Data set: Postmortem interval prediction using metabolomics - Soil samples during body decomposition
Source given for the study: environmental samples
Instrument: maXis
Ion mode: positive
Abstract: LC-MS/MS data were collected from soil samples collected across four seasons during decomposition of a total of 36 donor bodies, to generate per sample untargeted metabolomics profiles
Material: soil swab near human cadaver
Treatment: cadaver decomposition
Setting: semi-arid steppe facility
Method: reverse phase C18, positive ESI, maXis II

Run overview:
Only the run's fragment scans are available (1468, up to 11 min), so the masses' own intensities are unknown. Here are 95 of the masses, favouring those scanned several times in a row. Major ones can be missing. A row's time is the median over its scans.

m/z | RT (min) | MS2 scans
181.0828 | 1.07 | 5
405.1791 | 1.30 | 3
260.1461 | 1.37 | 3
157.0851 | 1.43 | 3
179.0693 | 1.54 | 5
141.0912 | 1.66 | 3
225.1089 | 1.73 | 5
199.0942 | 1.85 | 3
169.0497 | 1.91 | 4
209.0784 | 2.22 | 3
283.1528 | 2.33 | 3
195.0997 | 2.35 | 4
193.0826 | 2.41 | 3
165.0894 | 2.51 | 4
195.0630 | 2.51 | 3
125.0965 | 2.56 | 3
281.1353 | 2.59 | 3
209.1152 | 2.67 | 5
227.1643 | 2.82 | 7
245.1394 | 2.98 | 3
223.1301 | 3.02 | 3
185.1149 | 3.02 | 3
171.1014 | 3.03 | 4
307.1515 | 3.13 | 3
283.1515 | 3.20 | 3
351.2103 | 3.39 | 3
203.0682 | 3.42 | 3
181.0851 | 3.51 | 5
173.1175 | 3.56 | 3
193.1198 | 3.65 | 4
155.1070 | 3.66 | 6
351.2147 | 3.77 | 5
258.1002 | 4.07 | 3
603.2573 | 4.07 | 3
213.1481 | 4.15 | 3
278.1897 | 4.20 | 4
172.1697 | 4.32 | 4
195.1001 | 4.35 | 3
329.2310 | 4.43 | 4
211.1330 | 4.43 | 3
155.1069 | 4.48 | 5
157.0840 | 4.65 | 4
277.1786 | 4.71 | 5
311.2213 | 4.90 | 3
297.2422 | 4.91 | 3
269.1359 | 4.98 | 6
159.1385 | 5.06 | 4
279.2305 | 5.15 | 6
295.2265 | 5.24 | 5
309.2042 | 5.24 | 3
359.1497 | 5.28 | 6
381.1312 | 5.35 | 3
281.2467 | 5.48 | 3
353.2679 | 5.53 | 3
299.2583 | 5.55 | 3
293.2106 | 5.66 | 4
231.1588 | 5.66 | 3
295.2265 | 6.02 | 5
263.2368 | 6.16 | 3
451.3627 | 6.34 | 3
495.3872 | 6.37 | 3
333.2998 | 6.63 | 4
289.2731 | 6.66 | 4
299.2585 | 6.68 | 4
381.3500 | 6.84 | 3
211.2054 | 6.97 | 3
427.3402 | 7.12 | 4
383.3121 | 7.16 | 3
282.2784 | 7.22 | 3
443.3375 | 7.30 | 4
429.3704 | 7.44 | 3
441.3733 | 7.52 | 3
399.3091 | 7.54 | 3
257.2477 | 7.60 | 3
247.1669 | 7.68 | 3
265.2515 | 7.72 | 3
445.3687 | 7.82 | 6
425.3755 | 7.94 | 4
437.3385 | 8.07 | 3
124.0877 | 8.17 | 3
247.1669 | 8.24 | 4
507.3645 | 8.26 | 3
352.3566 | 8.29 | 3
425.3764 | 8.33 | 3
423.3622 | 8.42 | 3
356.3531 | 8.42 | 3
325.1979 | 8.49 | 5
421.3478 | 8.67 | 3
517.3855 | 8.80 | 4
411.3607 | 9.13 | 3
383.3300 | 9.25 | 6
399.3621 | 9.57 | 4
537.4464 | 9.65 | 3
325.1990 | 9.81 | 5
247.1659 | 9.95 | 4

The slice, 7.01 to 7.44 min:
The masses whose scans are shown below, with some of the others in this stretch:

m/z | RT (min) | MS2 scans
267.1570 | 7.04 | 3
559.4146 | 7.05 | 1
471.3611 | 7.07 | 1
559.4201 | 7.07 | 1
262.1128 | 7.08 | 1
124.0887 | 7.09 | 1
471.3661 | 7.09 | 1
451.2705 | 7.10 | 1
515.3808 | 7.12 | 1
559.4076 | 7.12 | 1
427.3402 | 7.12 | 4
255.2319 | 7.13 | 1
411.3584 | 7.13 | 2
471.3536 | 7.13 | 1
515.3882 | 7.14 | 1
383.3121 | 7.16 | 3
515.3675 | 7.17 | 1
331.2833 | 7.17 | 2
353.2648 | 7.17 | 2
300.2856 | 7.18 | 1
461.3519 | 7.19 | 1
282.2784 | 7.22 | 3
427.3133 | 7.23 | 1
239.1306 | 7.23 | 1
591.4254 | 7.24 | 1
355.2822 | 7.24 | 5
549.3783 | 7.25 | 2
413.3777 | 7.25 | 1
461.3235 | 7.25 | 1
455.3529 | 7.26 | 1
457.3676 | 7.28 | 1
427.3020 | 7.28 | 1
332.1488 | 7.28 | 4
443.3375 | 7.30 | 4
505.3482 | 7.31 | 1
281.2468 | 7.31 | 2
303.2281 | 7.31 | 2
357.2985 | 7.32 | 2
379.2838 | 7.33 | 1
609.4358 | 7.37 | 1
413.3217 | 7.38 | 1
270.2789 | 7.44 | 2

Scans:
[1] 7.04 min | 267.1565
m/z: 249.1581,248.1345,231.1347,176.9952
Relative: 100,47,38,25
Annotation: Ion formula probably C15H23O4+. This scan alone may not settle the call.

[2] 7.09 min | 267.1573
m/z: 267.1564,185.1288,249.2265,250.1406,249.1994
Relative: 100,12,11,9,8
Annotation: Ion formula probably C15H23O4+. This scan alone may not settle the call.

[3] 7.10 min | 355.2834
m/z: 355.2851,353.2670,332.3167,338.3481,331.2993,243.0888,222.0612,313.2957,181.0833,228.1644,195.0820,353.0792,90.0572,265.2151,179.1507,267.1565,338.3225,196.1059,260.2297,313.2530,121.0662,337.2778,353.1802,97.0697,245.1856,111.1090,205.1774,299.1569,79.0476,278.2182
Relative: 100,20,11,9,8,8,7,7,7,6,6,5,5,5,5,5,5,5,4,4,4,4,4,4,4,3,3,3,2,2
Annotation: Ion formula probably C21H39O4+.

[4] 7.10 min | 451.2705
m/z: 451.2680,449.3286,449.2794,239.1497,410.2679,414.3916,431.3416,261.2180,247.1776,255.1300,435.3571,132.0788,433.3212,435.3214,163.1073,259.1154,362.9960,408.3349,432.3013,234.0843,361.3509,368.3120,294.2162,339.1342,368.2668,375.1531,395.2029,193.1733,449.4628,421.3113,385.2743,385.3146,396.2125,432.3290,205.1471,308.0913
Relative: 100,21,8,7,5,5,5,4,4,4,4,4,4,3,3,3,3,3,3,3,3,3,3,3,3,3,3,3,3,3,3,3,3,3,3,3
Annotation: Ion formula probably C23H40NaO7+. Another ion of the same compound would help confirm this.

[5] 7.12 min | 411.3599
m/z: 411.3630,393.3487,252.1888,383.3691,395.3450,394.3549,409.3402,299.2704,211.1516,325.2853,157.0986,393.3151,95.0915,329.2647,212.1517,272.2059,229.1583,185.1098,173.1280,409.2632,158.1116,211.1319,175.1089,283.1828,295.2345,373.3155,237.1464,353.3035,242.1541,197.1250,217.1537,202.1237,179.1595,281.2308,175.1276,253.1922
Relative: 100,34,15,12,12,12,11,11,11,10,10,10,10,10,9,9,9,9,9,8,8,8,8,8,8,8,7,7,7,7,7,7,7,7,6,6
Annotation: Ion formula probably C29H47O+.

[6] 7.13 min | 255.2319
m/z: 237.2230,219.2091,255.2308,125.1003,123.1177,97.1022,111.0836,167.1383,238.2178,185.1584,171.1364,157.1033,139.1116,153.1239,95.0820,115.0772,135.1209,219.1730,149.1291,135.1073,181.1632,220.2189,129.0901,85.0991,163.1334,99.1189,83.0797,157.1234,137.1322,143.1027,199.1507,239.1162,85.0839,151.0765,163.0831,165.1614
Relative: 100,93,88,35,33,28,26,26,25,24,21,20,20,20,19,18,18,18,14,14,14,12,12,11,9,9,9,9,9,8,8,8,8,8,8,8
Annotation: The ion is C16H31O2+. Estimated probability 0.98.
Peaks:
- m/z 97.1022 C7H13+
- m/z 115.0772 C6H11O2+
- m/z 123.1177 C9H15+
- m/z 129.0901 C7H13O2+
- m/z 137.1322 C10H17+
- m/z 139.1116 C9H15O+
- m/z 157.1234 C9H17O2+ (loss of C7H14)
- m/z 171.1364 C10H19O2+ (loss of C6H12)
- m/z 219.2091 C16H27+ (loss of 2 H2O)
- m/z 237.2230 C16H29O+ (loss of H2O)
- m/z 255.2308 C16H31O2+ precursor

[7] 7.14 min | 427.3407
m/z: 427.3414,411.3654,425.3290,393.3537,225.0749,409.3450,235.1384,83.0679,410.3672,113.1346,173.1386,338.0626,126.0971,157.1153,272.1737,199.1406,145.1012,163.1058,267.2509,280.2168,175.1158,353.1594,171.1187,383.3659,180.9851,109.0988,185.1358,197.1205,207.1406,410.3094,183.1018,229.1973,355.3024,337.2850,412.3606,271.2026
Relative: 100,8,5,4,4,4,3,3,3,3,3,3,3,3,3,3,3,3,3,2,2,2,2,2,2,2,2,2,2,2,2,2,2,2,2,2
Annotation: Neutral losses: H2S to 393.3537. Fragments with one fitting formula: 163.1058 C6H15N2O3+.

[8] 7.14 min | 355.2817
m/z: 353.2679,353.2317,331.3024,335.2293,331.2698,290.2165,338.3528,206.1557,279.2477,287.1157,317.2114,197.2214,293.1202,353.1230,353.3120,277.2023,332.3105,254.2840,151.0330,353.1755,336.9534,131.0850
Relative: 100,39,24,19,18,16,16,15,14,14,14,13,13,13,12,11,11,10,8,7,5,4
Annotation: Ion formula probably C19H40NaO4+. Another ion of the same compound would help confirm this.

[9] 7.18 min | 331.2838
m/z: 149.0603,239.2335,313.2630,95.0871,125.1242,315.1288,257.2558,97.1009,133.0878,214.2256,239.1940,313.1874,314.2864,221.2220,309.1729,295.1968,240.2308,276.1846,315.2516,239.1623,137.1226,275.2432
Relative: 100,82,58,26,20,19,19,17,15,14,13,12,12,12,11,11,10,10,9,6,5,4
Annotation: The ion is C19H39O4+. This scan alone may not settle the call. Some main peaks are unassigned, so the spectrum may be mixed.

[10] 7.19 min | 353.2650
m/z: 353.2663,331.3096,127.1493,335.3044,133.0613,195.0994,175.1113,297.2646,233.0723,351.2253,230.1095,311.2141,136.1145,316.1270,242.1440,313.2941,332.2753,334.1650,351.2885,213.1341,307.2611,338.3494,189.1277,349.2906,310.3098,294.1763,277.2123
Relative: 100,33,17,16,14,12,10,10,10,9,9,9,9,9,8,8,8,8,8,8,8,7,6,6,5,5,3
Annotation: The ion is C19H38NaO4+. Another ion of the same compound would help confirm this.

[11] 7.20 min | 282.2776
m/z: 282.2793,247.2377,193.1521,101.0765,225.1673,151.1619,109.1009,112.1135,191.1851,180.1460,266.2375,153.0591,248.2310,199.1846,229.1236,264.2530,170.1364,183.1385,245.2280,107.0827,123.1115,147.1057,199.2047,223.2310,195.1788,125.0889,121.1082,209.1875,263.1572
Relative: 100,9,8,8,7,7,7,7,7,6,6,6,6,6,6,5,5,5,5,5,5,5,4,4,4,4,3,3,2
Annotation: Ion formula probably C18H36NO+. This scan alone may not settle the call.

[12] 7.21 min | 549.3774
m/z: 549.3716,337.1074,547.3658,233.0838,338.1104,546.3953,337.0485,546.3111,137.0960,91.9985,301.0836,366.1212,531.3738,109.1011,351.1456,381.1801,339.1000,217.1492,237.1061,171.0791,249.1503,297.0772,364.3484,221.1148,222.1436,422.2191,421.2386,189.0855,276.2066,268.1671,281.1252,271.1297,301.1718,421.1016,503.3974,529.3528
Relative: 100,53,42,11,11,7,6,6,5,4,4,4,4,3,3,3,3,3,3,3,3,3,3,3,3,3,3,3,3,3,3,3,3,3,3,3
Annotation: Ion formula probably C32H53O7+.

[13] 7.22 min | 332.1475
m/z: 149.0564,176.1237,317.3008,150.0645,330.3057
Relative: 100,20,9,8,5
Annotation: Ion formula probably C18H22NO5+. This scan alone may not settle the call. Some main peaks are unassigned, so the spectrum may be mixed.

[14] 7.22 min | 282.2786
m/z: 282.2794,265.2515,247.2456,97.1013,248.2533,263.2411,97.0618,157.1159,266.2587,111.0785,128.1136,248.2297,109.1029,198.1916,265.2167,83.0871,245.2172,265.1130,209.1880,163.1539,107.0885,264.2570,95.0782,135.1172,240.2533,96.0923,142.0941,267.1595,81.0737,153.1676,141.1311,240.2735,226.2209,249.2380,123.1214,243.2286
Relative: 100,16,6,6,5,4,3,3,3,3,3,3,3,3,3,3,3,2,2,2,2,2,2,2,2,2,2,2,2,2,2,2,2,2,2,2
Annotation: Ion formula probably C18H36NO+.

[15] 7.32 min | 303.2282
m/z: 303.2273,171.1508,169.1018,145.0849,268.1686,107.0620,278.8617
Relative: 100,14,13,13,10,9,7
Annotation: The ion is C18H32NaO2+. Another ion of the same compound would help confirm this.

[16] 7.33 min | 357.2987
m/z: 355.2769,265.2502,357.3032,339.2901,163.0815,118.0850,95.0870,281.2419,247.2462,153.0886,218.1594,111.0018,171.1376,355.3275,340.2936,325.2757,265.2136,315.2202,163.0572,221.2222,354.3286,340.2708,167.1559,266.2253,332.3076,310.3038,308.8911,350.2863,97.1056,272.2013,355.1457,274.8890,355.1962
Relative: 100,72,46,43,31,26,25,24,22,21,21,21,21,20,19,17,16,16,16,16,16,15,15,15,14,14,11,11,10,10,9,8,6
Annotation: Ion C21H41O4+, likely [M+H]+ of C21H40O4; structure open. Some main peaks are unassigned, so the spectrum may be mixed.

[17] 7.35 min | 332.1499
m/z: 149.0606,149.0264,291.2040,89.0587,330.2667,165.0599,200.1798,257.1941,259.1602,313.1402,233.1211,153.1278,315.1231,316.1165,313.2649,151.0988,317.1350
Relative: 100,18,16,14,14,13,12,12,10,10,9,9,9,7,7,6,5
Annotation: Ion C18H22NO5+, likely [M+NH4]+ of C18H18O5; structure open. This scan alone may not settle the call. Estimated probability 0.85.
Peaks:
- m/z 149.0606 C9H9O2+
- m/z 153.1278 C10H17O+
- m/z 315.1231 C18H19O5+ (loss of NH3)
- m/z 316.1165 C17H18NO5+ (loss of CH4)
Possible structures for C18H18O5 [M+NH4]+ (probability):
- Diethylene glycol dibenzoate, O=C(OCCOCCOC(=O)c1ccccc1)c1ccccc1, p=43%
- not listed, p=57%

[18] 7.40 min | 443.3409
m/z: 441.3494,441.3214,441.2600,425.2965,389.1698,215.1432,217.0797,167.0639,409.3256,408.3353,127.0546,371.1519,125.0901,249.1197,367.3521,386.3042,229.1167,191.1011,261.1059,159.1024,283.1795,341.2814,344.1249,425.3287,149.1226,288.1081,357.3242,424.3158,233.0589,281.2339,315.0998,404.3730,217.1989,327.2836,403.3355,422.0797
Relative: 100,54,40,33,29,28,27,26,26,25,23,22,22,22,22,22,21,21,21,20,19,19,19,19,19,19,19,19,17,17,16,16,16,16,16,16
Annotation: Neutral losses: H2O to 425.3287. Fragments with one fitting formula: 127.0546 C10H7+.

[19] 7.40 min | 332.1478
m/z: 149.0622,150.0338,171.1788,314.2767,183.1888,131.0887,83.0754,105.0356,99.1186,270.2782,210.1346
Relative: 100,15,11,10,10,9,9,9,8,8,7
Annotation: The ion is C18H22NO5+. This scan alone may not settle the call. Some main peaks are unassigned, so the spectrum may be mixed.

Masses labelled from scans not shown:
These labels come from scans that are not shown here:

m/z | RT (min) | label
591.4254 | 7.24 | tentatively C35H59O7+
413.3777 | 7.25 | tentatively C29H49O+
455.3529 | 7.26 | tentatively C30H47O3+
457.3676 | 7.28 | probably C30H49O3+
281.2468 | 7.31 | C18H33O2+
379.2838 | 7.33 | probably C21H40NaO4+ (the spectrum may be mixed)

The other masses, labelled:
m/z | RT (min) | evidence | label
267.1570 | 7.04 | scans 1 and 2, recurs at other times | tentatively C15H23O4+ (perhaps background, or a peak's tail)
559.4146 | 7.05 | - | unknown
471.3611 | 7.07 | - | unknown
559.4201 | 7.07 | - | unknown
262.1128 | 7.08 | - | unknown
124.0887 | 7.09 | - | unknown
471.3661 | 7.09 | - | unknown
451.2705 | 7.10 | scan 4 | tentatively C23H40NaO7+
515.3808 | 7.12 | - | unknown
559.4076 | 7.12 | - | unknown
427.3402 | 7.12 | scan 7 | unknown
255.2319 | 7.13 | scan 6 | C16H31O2+
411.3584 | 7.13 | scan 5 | tentatively C29H47O+
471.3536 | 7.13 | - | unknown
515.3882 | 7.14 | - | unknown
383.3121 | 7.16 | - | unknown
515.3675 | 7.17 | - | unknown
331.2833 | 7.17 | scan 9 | probably C19H39O4+ (the spectrum may be mixed)
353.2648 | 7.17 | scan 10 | probably C19H38NaO4+
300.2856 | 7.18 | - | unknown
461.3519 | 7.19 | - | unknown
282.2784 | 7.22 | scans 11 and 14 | tentatively C18H36NO+
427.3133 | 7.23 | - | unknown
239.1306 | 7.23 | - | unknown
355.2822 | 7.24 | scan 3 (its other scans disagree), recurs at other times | tentatively C21H39O4+ (perhaps background, or a peak's tail)
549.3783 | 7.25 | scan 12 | tentatively C32H53O7+
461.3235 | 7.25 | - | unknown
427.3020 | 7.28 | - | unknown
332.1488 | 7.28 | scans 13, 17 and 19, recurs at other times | probably C18H18O5 [M+NH4]+ (perhaps background, or a peak's tail)
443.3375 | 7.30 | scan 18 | unknown
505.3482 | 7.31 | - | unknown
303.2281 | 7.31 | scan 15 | probably C18H32NaO2+
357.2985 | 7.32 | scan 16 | probably C21H40O4 [M+H]+ (the spectrum may be mixed)
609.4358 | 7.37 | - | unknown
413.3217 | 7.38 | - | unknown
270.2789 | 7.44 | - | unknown